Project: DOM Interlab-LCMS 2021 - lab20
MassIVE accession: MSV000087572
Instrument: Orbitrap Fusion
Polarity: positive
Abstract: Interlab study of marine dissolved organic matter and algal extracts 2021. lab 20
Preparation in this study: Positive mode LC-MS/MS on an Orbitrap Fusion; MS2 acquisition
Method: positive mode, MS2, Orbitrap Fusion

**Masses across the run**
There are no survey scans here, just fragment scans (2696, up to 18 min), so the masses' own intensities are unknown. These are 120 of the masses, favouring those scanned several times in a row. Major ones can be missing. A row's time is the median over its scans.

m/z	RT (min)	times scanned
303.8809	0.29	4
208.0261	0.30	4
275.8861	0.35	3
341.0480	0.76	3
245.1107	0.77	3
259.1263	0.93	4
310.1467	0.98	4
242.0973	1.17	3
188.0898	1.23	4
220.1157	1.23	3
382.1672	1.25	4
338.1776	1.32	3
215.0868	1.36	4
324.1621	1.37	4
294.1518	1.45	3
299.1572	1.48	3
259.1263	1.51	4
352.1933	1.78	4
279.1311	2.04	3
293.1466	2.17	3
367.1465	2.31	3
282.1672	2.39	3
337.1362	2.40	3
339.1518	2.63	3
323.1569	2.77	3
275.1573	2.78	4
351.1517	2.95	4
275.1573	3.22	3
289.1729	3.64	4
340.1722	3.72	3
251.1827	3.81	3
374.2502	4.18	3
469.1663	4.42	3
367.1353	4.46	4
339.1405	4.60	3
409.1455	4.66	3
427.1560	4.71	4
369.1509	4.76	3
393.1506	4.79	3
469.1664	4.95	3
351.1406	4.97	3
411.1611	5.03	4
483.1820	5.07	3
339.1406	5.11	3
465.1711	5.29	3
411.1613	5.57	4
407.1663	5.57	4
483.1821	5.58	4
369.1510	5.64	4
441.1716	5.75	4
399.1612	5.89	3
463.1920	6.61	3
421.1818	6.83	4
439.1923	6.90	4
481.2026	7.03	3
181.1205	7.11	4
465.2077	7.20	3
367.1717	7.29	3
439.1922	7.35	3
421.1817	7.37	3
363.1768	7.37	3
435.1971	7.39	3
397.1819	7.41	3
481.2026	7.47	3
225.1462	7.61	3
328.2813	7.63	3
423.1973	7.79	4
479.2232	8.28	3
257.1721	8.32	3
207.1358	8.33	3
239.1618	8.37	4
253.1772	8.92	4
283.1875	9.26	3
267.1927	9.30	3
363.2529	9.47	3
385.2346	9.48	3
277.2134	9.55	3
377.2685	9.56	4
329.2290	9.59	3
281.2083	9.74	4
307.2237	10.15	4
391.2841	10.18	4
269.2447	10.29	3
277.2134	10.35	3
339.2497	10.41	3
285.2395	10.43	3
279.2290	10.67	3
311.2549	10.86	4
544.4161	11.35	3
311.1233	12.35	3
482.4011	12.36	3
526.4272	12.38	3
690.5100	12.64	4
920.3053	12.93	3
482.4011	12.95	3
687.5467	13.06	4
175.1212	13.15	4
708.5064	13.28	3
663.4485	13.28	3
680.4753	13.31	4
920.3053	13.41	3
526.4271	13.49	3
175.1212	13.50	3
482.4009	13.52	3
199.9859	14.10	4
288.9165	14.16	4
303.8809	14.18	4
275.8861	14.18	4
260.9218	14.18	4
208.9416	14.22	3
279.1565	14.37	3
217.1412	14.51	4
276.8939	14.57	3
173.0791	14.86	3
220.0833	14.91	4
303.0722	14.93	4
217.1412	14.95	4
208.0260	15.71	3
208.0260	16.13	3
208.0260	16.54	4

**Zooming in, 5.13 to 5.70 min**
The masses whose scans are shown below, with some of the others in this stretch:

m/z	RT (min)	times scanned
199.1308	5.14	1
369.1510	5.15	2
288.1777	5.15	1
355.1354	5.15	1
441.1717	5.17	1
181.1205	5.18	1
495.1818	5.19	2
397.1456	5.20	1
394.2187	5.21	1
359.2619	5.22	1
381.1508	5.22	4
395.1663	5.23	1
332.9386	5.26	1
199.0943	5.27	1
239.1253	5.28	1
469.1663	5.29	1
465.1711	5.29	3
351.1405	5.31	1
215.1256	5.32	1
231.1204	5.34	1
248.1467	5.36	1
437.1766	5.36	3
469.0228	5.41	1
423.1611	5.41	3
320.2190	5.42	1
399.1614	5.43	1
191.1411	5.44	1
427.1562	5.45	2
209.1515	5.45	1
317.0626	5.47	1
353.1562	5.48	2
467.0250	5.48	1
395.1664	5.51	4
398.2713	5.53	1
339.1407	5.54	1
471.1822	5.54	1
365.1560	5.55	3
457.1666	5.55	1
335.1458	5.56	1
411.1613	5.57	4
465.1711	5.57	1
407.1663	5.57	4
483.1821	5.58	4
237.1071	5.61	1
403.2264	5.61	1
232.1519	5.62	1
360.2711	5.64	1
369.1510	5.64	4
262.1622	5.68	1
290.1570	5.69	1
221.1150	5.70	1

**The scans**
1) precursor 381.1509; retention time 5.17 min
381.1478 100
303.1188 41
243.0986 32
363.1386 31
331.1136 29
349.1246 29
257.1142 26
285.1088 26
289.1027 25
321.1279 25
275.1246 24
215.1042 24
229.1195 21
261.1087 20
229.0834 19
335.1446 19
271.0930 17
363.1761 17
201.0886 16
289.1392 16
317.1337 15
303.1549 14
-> Ion formula C19H25O8+; adduct and structure open.
Peaks: 381.1478 precursor | 363.1386 C19H23O7+ loss of H2O | 349.1246 C18H21O7+ loss of CH4O | 335.1446 C18H23O6+ loss of CH2O2 | 331.1136 C18H19O6+ | 317.1337 C18H21O5+ loss of CH2O2 + H2O | 303.1549 C18H23O4+ loss of CH2O4 | 303.1188 C17H19O5+ loss of C2H6O3 | 289.1392 C17H21O4+ loss of C2H4O4 | 289.1027 C16H17O5+ loss of C3H8O3 | 285.1088 C17H17O4+ | 275.1246 C16H19O4+ | 271.0930 C16H15O4+ | 261.1087 C15H17O4+ | 257.1142 C16H17O3+ | 243.0986 C15H15O3+ | 229.1195 C15H17O2+ | 229.0834 C14H13O3+ | 215.1042 C14H15O2+ | 201.0886 C13H13O2+

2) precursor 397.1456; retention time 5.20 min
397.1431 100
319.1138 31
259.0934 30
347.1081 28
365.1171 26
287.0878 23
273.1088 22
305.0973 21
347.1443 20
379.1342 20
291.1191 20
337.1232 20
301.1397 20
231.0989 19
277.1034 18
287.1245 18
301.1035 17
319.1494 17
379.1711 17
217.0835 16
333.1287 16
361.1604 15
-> Likely formula C19H24O9 ([M+H]+, ion C19H25O9+).
Peaks: 397.1431 precursor | 379.1342 C19H23O8+ loss of H2O | 347.1081 C18H19O7+ | 337.1232 C17H21O7+ loss of C2H4O2 | 333.1287 C18H21O6+ loss of CH2O2 + H2O | 319.1494 C18H23O5+ loss of CH2O4 | 319.1138 C17H19O6+ loss of C2H6O3 | 301.1397 C18H21O4+ loss of CH4O5 | 301.1035 C17H17O5+ | 291.1191 C16H19O5+ | 287.1245 C17H19O4+ | 287.0878 C16H15O5+ | 277.1034 C15H17O5+ | 273.1088 C16H17O4+ | 259.0934 C15H15O4+ | 231.0989 C14H15O3+ | 217.0835 C13H13O3+

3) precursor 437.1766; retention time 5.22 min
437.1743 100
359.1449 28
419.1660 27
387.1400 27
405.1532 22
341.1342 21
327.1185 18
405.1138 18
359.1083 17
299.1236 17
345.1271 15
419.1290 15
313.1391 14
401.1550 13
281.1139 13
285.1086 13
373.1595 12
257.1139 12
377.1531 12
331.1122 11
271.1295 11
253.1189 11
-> Ion formula C22H29O9+; adduct and structure open.
Peaks: 437.1743 precursor | 419.1660 C22H27O8+ loss of H2O | 401.1550 C22H25O7+ loss of 2 H2O | 387.1400 C21H23O7+ | 373.1595 C21H25O6+ loss of CH2O2 + H2O | 359.1449 C20H23O6+ loss of C2H6O3 | 359.1083 C19H19O7+ | 341.1342 C20H21O5+ | 327.1185 C19H19O5+ | 313.1391 C19H21O4+ | 299.1236 C18H19O4+ | 285.1086 C17H17O4+ | 271.1295 C17H19O3+ | 257.1139 C16H17O3+ | 253.1189 C17H17O2+

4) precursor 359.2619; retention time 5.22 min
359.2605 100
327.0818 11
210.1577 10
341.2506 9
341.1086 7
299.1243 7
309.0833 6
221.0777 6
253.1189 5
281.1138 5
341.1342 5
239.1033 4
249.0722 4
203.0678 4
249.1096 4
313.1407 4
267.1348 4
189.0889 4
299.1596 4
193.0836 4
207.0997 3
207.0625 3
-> Losses from the precursor: H2O to 341.2506.

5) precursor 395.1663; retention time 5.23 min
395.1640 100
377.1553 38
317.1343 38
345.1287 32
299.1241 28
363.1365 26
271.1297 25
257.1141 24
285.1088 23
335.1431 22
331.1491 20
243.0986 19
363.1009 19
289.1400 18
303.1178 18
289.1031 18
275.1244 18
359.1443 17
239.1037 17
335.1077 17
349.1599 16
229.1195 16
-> Likely formula C20H26O8 ([M+H]+, ion C20H27O8+).
Peaks: 395.1640 precursor | 377.1553 C20H25O7+ loss of H2O | 359.1443 C20H23O6+ loss of 2 H2O | 349.1599 C19H25O6+ loss of CH2O2 | 345.1287 C19H21O6+ | 335.1077 C17H19O7+ loss of C3H8O | 331.1491 C19H23O5+ loss of CH2O2 + H2O | 317.1343 C18H21O5+ loss of C2H6O3 | 299.1241 C18H19O4+ | 289.1400 C17H21O4+ | 289.1031 C16H17O5+ | 285.1088 C17H17O4+ | 275.1244 C16H19O4+ | 271.1297 C17H19O3+ | 257.1141 C16H17O3+ | 243.0986 C15H15O3+ | 229.1195 C15H17O2+

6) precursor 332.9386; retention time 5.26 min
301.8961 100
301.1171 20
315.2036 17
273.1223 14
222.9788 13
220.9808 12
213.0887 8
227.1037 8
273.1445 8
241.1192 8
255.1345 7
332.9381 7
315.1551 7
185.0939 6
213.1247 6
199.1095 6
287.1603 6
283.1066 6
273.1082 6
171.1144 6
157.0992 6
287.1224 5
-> Losses from the precursor: CH5N to 301.8961.

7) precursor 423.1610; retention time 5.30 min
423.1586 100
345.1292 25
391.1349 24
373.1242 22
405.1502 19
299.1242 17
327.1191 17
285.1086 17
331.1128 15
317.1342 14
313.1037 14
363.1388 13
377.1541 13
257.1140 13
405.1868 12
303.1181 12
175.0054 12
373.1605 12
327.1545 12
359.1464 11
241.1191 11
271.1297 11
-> Ion formula C21H27O9+; adduct and structure open.
Peaks: 423.1586 precursor | 405.1502 C21H25O8+ loss of H2O | 391.1349 C20H23O8+ loss of CH4O | 377.1541 C20H25O7+ loss of CH2O2 | 373.1242 C20H21O7+ | 363.1388 C19H23O7+ loss of C2H4O2 | 345.1292 C19H21O6+ loss of C2H6O3 | 331.1128 C18H19O6+ loss of C3H8O3 | 327.1545 C20H23O4+ loss of CH4O5 | 327.1191 C19H19O5+ | 317.1342 C18H21O5+ | 313.1037 C18H17O5+ | 303.1181 C17H19O5+ | 299.1242 C18H19O4+ | 285.1086 C17H17O4+ | 271.1297 C17H19O3+ | 257.1140 C16H17O3+ | 241.1191 C16H17O2+

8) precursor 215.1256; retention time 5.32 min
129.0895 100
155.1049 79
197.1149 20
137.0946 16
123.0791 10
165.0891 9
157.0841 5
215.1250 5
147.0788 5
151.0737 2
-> Ion formula C11H19O4+; adduct and structure open.
Peaks: 215.1250 precursor | 197.1149 C11H17O3+ loss of H2O | 165.0891 C10H13O2+ | 157.0841 C8H13O3+ loss of C3H6O | 155.1049 C9H15O2+ loss of C2H4O2 | 147.0788 C10H11O+ | 137.0946 C9H13O+ loss of C2H6O3 | 129.0895 C7H13O2+ loss of C4H6O2 | 123.0791 C8H11O+ loss of C3H8O3

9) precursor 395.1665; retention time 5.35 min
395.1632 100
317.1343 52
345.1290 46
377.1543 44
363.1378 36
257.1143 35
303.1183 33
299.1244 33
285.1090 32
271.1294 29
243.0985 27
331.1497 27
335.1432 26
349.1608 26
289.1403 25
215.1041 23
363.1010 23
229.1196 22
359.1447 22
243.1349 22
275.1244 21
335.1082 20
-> Likely formula C20H26O8 ([M+H]+, ion C20H27O8+).
Peaks: 395.1632 precursor | 377.1543 C20H25O7+ loss of H2O | 359.1447 C20H23O6+ loss of 2 H2O | 349.1608 C19H25O6+ loss of CH2O2 | 345.1290 C19H21O6+ | 335.1082 C17H19O7+ loss of C3H8O | 331.1497 C19H23O5+ loss of CH2O2 + H2O | 317.1343 C18H21O5+ loss of C2H6O3 | 303.1183 C17H19O5+ loss of C3H8O3 | 299.1244 C18H19O4+ | 289.1403 C17H21O4+ | 285.1090 C17H17O4+ | 275.1244 C16H19O4+ | 271.1294 C17H19O3+ | 257.1143 C16H17O3+ | 243.1349 C16H19O2+ | 243.0985 C15H15O3+ | 229.1196 C15H17O2+ | 215.1041 C14H15O2+

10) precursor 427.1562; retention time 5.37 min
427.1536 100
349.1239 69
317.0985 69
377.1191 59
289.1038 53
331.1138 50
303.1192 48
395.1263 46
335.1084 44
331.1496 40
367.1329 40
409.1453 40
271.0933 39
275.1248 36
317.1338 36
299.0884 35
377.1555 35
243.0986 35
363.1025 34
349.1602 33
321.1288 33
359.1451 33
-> Likely formula C20H26O10 ([M+H]+, ion C20H27O10+).
Peaks: 427.1536 precursor | 409.1453 C20H25O9+ loss of H2O | 377.1191 C19H21O8+ | 363.1025 C18H19O8+ | 349.1602 C19H25O6+ loss of CH2O4 | 349.1239 C18H21O7+ loss of C2H6O3 | 335.1084 C17H19O7+ loss of C3H8O3 | 331.1496 C19H23O5+ loss of CH4O5 | 331.1138 C18H19O6+ | 321.1288 C17H21O6+ | 317.1338 C18H21O5+ | 317.0985 C17H17O6+ | 303.1192 C17H19O5+ | 299.0884 C17H15O5+ | 289.1038 C16H17O5+ | 275.1248 C16H19O4+ | 243.0986 C15H15O3+

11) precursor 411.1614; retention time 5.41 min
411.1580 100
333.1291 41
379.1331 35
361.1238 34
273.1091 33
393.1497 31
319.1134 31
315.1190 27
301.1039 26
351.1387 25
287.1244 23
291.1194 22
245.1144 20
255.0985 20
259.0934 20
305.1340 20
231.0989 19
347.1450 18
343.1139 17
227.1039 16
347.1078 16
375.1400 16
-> Likely formula C20H26O9 ([M+H]+, ion C20H27O9+).
Peaks: 411.1580 precursor | 393.1497 C20H25O8+ loss of H2O | 379.1331 C19H23O8+ loss of CH4O | 375.1400 C20H23O7+ loss of 2 H2O | 361.1238 C19H21O7+ | 351.1387 C18H23O7+ loss of C2H4O2 | 347.1450 C19H23O6+ loss of CH2O2 + H2O | 347.1078 C18H19O7+ | 343.1139 C19H19O6+ | 333.1291 C18H21O6+ loss of C2H6O3 | 319.1134 C17H19O6+ loss of C3H8O3 | 315.1190 C18H19O5+ | 305.1340 C17H21O5+ | 301.1039 C17H17O5+ | 291.1194 C16H19O5+ | 287.1244 C17H19O4+ | 273.1091 C16H17O4+ | 259.0934 C15H15O4+ | 245.1144 C15H17O3+ | 231.0989 C14H15O3+ | 227.1039 C15H15O2+

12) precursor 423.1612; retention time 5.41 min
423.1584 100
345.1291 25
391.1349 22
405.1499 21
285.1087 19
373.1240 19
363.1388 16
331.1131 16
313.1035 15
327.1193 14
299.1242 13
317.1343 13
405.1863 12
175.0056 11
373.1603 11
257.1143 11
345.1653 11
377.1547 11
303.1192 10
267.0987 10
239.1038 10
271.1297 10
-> Likely formula C21H26O9 ([M+H]+, ion C21H27O9+).
Peaks: 423.1584 precursor | 405.1499 C21H25O8+ loss of H2O | 391.1349 C20H23O8+ loss of CH4O | 377.1547 C20H25O7+ loss of CH2O2 | 373.1240 C20H21O7+ | 363.1388 C19H23O7+ loss of C2H4O2 | 345.1653 C20H25O5+ loss of CH2O4 | 345.1291 C19H21O6+ loss of C2H6O3 | 331.1131 C18H19O6+ loss of C3H8O3 | 327.1193 C19H19O5+ | 317.1343 C18H21O5+ | 313.1035 C18H17O5+ | 303.1192 C17H19O5+ | 299.1242 C18H19O4+ | 285.1087 C17H17O4+ | 271.1297 C17H19O3+ | 257.1143 C16H17O3+ | 239.1038 C16H15O2+

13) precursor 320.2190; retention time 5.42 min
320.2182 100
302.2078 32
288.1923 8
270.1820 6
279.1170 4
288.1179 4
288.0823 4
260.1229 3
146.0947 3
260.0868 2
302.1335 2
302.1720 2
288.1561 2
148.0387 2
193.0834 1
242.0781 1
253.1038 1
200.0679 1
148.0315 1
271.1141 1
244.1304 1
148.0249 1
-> Likely formula C19H29NO3 ([M+H]+, ion C19H30NO3+). A better scan would help confirm this.
Peaks: 320.2182 precursor | 302.2078 C19H28NO2+ loss of H2O | 288.1923 C18H26NO2+ loss of CH4O | 270.1820 C18H24NO+ | 193.0834 C11H13O3+ | 146.0947 C10H12N+
Chance of each structure for C19H29NO3 [M+H]+: Dihydrotetrabenazine, COc1cc2c(cc1OC)C1CC(O)C(CC(C)C)CN1CC2, p=19% | COc1cc2c(cc1CO)C1CC(O)C(CC(C)C)CN1CC2, p=6% | CC(C)CC1CN2CCc3cc(CO)c(CO)cc3C2CC1O, p=3% | something else, p=72%

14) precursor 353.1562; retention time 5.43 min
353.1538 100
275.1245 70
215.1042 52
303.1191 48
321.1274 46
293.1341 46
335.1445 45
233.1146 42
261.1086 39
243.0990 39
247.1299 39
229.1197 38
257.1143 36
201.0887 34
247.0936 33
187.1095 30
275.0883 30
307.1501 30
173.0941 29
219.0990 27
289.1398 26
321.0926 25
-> Ion formula C18H25O7+; adduct and structure open.
Peaks: 353.1538 precursor | 335.1445 C18H23O6+ loss of H2O | 307.1501 C17H23O5+ loss of CH2O2 | 303.1191 C17H19O5+ | 293.1341 C16H21O5+ loss of C2H4O2 | 289.1398 C17H21O4+ loss of CH2O2 + H2O | 275.1245 C16H19O4+ loss of C2H6O3 | 275.0883 C15H15O5+ | 261.1086 C15H17O4+ loss of C3H8O3 | 257.1143 C16H17O3+ | 247.1299 C15H19O3+ | 247.0936 C14H15O4+ | 243.0990 C15H15O3+ | 233.1146 C14H17O3+ | 229.1197 C15H17O2+ | 219.0990 C13H15O3+ | 215.1042 C14H15O2+ | 201.0887 C13H13O2+ | 187.1095 C13H15O+ | 173.0941 C12H13O+

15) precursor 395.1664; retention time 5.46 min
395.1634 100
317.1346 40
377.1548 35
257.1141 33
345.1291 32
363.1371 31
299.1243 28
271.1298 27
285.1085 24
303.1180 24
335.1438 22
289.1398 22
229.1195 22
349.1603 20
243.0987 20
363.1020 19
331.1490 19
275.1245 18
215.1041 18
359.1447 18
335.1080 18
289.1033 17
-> Likely formula C20H26O8 ([M+H]+, ion C20H27O8+).
Peaks: 395.1634 precursor | 377.1548 C20H25O7+ loss of H2O | 359.1447 C20H23O6+ loss of 2 H2O | 349.1603 C19H25O6+ loss of CH2O2 | 345.1291 C19H21O6+ | 335.1080 C17H19O7+ loss of C3H8O | 317.1346 C18H21O5+ loss of C2H6O3 | 299.1243 C18H19O4+ | 289.1398 C17H21O4+ | 289.1033 C16H17O5+ | 285.1085 C17H17O4+ | 275.1245 C16H19O4+ | 271.1298 C17H19O3+ | 257.1141 C16H17O3+ | 243.0987 C15H15O3+ | 229.1195 C15H17O2+ | 215.1041 C14H15O2+

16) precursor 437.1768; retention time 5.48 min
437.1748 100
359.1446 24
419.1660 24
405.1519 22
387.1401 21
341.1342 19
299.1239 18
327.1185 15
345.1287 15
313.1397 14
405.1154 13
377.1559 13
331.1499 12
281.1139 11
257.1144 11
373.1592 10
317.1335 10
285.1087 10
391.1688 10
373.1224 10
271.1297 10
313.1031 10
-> Likely formula C22H28O9 ([M+H]+, ion C22H29O9+).
Peaks: 437.1748 precursor | 419.1660 C22H27O8+ loss of H2O | 387.1401 C21H23O7+ | 377.1559 C20H25O7+ loss of C2H4O2 | 373.1592 C21H25O6+ loss of CH2O2 + H2O | 359.1446 C20H23O6+ loss of C2H6O3 | 345.1287 C19H21O6+ loss of C3H8O3 | 341.1342 C20H21O5+ | 331.1499 C19H23O5+ | 327.1185 C19H19O5+ | 313.1397 C19H21O4+ | 299.1239 C18H19O4+ | 285.1087 C17H17O4+ | 271.1297 C17H19O3+ | 257.1144 C16H17O3+

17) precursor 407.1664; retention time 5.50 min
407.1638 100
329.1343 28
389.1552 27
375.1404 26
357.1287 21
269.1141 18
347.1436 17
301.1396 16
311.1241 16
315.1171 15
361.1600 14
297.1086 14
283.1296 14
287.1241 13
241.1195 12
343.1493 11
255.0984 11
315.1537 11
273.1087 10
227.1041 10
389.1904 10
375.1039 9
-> Tentative composition C21H27O8+.
Peaks: 407.1638 precursor | 389.1552 C21H25O7+ loss of H2O | 375.1404 C20H23O7+ loss of CH4O | 361.1600 C20H25O6+ loss of CH2O2 | 357.1287 C20H21O6+ | 343.1493 C20H23O5+ loss of CH2O2 + H2O | 329.1343 C19H21O5+ loss of C2H6O3 | 311.1241 C19H19O4+ | 301.1396 C18H21O4+ | 297.1086 C18H17O4+ | 287.1241 C17H19O4+ | 283.1296 C18H19O3+ | 273.1087 C16H17O4+ | 269.1141 C17H17O3+ | 255.0984 C16H15O3+ | 241.1195 C16H17O2+ | 227.1041 C15H15O2+

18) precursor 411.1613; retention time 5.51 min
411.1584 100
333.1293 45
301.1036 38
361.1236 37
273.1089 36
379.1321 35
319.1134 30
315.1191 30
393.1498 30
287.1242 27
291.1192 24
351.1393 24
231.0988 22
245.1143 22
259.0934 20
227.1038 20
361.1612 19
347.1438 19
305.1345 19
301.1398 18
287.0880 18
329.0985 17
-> Ion formula C20H27O9+; adduct and structure open.
Peaks: 411.1584 precursor | 393.1498 C20H25O8+ loss of H2O | 361.1236 C19H21O7+ | 351.1393 C18H23O7+ loss of C2H4O2 | 347.1438 C19H23O6+ loss of CH2O2 + H2O | 333.1293 C18H21O6+ loss of C2H6O3 | 329.0985 C18H17O6+ | 319.1134 C17H19O6+ loss of C3H8O3 | 315.1191 C18H19O5+ | 305.1345 C17H21O5+ | 301.1398 C18H21O4+ | 301.1036 C17H17O5+ | 291.1192 C16H19O5+ | 287.1242 C17H19O4+ | 273.1089 C16H17O4+ | 259.0934 C15H15O4+ | 245.1143 C15H17O3+ | 231.0988 C14H15O3+ | 227.1038 C15H15O2+

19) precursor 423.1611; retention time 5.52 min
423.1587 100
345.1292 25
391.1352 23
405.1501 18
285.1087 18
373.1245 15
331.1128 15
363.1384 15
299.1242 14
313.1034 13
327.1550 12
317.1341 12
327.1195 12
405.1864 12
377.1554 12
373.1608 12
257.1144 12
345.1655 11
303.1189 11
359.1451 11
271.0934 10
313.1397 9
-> Ion formula C21H27O9+; adduct and structure open.
Peaks: 423.1587 precursor | 405.1501 C21H25O8+ loss of H2O | 391.1352 C20H23O8+ loss of CH4O | 377.1554 C20H25O7+ loss of CH2O2 | 373.1245 C20H21O7+ | 359.1451 C20H23O6+ loss of CH2O2 + H2O | 345.1655 C20H25O5+ loss of CH2O4 | 345.1292 C19H21O6+ loss of C2H6O3 | 331.1128 C18H19O6+ loss of C3H8O3 | 327.1550 C20H23O4+ loss of CH4O5 | 327.1195 C19H19O5+ | 317.1341 C18H21O5+ | 313.1397 C19H21O4+ | 313.1034 C18H17O5+ | 303.1189 C17H19O5+ | 299.1242 C18H19O4+ | 285.1087 C17H17O4+ | 271.0934 C16H15O4+ | 257.1144 C16H17O3+

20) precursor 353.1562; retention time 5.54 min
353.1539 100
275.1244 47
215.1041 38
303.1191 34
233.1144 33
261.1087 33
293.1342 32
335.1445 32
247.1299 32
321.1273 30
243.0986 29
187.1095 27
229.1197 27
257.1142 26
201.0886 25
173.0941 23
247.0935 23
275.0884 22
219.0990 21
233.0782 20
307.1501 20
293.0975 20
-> Likely formula C18H24O7 ([M+H]+, ion C18H25O7+).
Peaks: 353.1539 precursor | 335.1445 C18H23O6+ loss of H2O | 307.1501 C17H23O5+ loss of CH2O2 | 303.1191 C17H19O5+ | 293.1342 C16H21O5+ loss of C2H4O2 | 293.0975 C15H17O6+ loss of C3H8O | 275.1244 C16H19O4+ loss of C2H6O3 | 275.0884 C15H15O5+ | 261.1087 C15H17O4+ loss of C3H8O3 | 257.1142 C16H17O3+ | 247.1299 C15H19O3+ | 247.0935 C14H15O4+ | 243.0986 C15H15O3+ | 233.1144 C14H17O3+ | 233.0782 C13H13O4+ | 229.1197 C15H17O2+ | 219.0990 C13H15O3+ | 215.1041 C14H15O2+ | 201.0886 C13H13O2+ | 187.1095 C13H15O+ | 173.0941 C12H13O+

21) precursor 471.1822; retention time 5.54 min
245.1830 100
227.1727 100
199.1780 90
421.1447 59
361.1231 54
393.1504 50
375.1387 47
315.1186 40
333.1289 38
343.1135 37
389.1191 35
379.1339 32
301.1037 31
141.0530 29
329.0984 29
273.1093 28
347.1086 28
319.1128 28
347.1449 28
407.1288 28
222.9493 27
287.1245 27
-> Tentative composition C22H31O11+. This ion alone may not settle the call.

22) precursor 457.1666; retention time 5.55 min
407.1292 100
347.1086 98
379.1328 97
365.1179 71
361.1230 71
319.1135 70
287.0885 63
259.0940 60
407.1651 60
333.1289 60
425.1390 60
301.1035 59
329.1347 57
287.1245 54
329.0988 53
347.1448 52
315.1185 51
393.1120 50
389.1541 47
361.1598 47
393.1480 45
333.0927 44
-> Likely formula C21H28O11 ([M+H]+, ion C21H29O11+).
Peaks: 425.1390 C20H25O10+ loss of CH4O | 407.1292 C20H23O9+ | 365.1179 C18H21O8+ loss of C3H8O3 | 361.1598 C20H25O6+ loss of CH4O5 | 361.1230 C19H21O7+ | 347.1448 C19H23O6+ | 347.1086 C18H19O7+ | 333.1289 C18H21O6+ | 329.1347 C19H21O5+ | 329.0988 C18H17O6+ | 319.1135 C17H19O6+ | 315.1185 C18H19O5+ | 287.1245 C17H19O4+ | 259.0940 C15H15O4+

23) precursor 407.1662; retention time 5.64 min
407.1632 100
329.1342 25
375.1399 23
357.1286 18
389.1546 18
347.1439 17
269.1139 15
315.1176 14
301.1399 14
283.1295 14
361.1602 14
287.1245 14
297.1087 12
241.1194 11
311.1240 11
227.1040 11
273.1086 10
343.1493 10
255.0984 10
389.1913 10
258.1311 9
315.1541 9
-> Tentative composition C21H27O8+.
Peaks: 407.1632 precursor | 389.1546 C21H25O7+ loss of H2O | 375.1399 C20H23O7+ loss of CH4O | 361.1602 C20H25O6+ loss of CH2O2 | 357.1286 C20H21O6+ | 347.1439 C19H23O6+ loss of C2H4O2 | 343.1493 C20H23O5+ loss of CH2O2 + H2O | 329.1342 C19H21O5+ loss of C2H6O3 | 311.1240 C19H19O4+ | 301.1399 C18H21O4+ | 297.1087 C18H17O4+ | 287.1245 C17H19O4+ | 283.1295 C18H19O3+ | 273.1086 C16H17O4+ | 269.1139 C17H17O3+ | 255.0984 C16H15O3+ | 241.1194 C16H17O2+ | 227.1040 C15H15O2+

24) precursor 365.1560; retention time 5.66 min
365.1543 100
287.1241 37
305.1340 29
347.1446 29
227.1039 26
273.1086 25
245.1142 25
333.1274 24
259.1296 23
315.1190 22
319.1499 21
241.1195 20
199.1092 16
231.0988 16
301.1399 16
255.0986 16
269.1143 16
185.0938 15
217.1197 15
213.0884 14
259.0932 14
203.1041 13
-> Ion formula C19H25O7+; adduct and structure open.
Peaks: 365.1543 precursor | 347.1446 C19H23O6+ loss of H2O | 319.1499 C18H23O5+ loss of CH2O2 | 315.1190 C18H19O5+ | 305.1340 C17H21O5+ loss of C2H4O2 | 301.1399 C18H21O4+ loss of CH2O2 + H2O | 287.1241 C17H19O4+ loss of C2H6O3 | 273.1086 C16H17O4+ loss of C3H8O3 | 269.1143 C17H17O3+ | 259.1296 C16H19O3+ | 259.0932 C15H15O4+ | 255.0986 C16H15O3+ | 245.1142 C15H17O3+ | 241.1195 C16H17O2+ | 231.0988 C14H15O3+ | 227.1039 C15H15O2+ | 217.1197 C14H17O2+ | 213.0884 C14H13O2+ | 203.1041 C13H15O2+ | 199.1092 C14H15O+ | 185.0938 C13H13O+

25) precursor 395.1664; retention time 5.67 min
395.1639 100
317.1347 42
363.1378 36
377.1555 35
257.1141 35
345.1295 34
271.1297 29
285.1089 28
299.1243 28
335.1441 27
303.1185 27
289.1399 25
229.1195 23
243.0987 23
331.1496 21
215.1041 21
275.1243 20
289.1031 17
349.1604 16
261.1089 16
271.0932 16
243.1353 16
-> Likely formula C20H26O8 ([M+H]+, ion C20H27O8+).
Peaks: 395.1639 precursor | 377.1555 C20H25O7+ loss of H2O | 349.1604 C19H25O6+ loss of CH2O2 | 345.1295 C19H21O6+ | 335.1441 C18H23O6+ loss of C2H4O2 | 331.1496 C19H23O5+ loss of CH2O2 + H2O | 317.1347 C18H21O5+ loss of C2H6O3 | 303.1185 C17H19O5+ loss of C3H8O3 | 299.1243 C18H19O4+ | 289.1399 C17H21O4+ | 289.1031 C16H17O5+ | 285.1089 C17H17O4+ | 275.1243 C16H19O4+ | 271.1297 C17H19O3+ | 261.1089 C15H17O4+ | 257.1141 C16H17O3+ | 243.1353 C16H19O2+ | 243.0987 C15H15O3+ | 229.1195 C15H17O2+ | 215.1041 C14H15O2+

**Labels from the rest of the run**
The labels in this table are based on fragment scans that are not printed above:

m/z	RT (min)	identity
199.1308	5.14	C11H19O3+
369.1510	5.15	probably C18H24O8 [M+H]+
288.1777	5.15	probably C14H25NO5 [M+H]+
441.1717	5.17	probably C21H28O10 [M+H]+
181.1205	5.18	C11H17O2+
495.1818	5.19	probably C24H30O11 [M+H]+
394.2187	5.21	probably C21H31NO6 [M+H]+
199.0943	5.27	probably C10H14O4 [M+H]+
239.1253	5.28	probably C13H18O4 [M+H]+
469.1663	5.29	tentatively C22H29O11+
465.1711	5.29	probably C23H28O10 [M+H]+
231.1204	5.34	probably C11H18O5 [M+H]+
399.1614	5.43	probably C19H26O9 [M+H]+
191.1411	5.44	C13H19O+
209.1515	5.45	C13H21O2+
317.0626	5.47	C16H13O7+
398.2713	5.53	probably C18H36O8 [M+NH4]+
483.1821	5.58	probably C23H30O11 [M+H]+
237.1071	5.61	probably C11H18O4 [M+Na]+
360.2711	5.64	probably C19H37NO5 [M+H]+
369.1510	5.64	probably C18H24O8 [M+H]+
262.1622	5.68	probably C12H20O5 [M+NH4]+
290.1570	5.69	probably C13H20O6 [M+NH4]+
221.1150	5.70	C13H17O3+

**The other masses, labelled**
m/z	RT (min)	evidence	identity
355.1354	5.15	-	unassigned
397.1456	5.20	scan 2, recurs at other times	probably C19H24O9 [M+H]+ (perhaps background, or a peak's tail)
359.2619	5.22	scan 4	unassigned
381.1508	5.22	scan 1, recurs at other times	C19H25O8+ (perhaps background, or a peak's tail)
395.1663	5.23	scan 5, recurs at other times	probably C20H26O8 [M+H]+ (perhaps background, or a peak's tail)
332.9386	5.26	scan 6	unassigned
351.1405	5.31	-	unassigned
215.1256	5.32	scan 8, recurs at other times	C11H19O4+ (perhaps background, or a peak's tail)
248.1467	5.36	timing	probably [M+NH4]+ of the molecule that gives 231.1204 (C11H18O5)
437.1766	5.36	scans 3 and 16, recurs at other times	probably C22H28O9 [M+H]+ (perhaps background, or a peak's tail)
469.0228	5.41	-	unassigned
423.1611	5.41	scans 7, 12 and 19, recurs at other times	probably C21H26O9 [M+H]+ (perhaps background, or a peak's tail)
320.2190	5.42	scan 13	probably C19H29NO3 [M+H]+
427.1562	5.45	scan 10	probably C20H26O10 [M+H]+
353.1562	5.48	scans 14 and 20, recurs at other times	probably C18H24O7 [M+H]+ (perhaps background, or a peak's tail)
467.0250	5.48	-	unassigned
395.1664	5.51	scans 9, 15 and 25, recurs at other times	probably C20H26O8 [M+H]+ (perhaps background, or a peak's tail)
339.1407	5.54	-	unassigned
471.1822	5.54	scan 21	tentatively C22H31O11+
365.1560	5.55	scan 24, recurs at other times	C19H25O7+ (perhaps background, or a peak's tail)
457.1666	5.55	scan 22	probably C21H28O11 [M+H]+
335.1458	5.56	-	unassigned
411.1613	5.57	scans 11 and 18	probably C20H26O9 [M+H]+
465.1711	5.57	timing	probably [M+H-H2O]+ of the molecule that gives 483.1821 (C23H30O11)
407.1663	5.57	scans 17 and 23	tentatively C21H27O8+
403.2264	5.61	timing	probably [M+Na]+ of the molecule that gives 398.2713 (C18H36O8)
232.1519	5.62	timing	probably [M+NH4]+ of the molecule that gives 237.1071 (C11H18O4)

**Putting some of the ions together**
- At 5.34 min, 2 masses probably come from one molecule, C11H18O5: 231.1204 [M+H]+ and 248.1467 [M+NH4]+.
- At 5.53 min, 2 masses probably come from one molecule, C18H36O8: 398.2713 [M+NH4]+ and 403.2264 [M+Na]+.
- At 5.58 min, 2 masses probably come from one molecule, C23H30O11: 483.1821 [M+H]+ and 465.1711 [M+H-H2O]+.
- At 5.61 min, 2 masses probably come from one molecule, C11H18O4: 237.1071 [M+Na]+ and 232.1519 [M+NH4]+.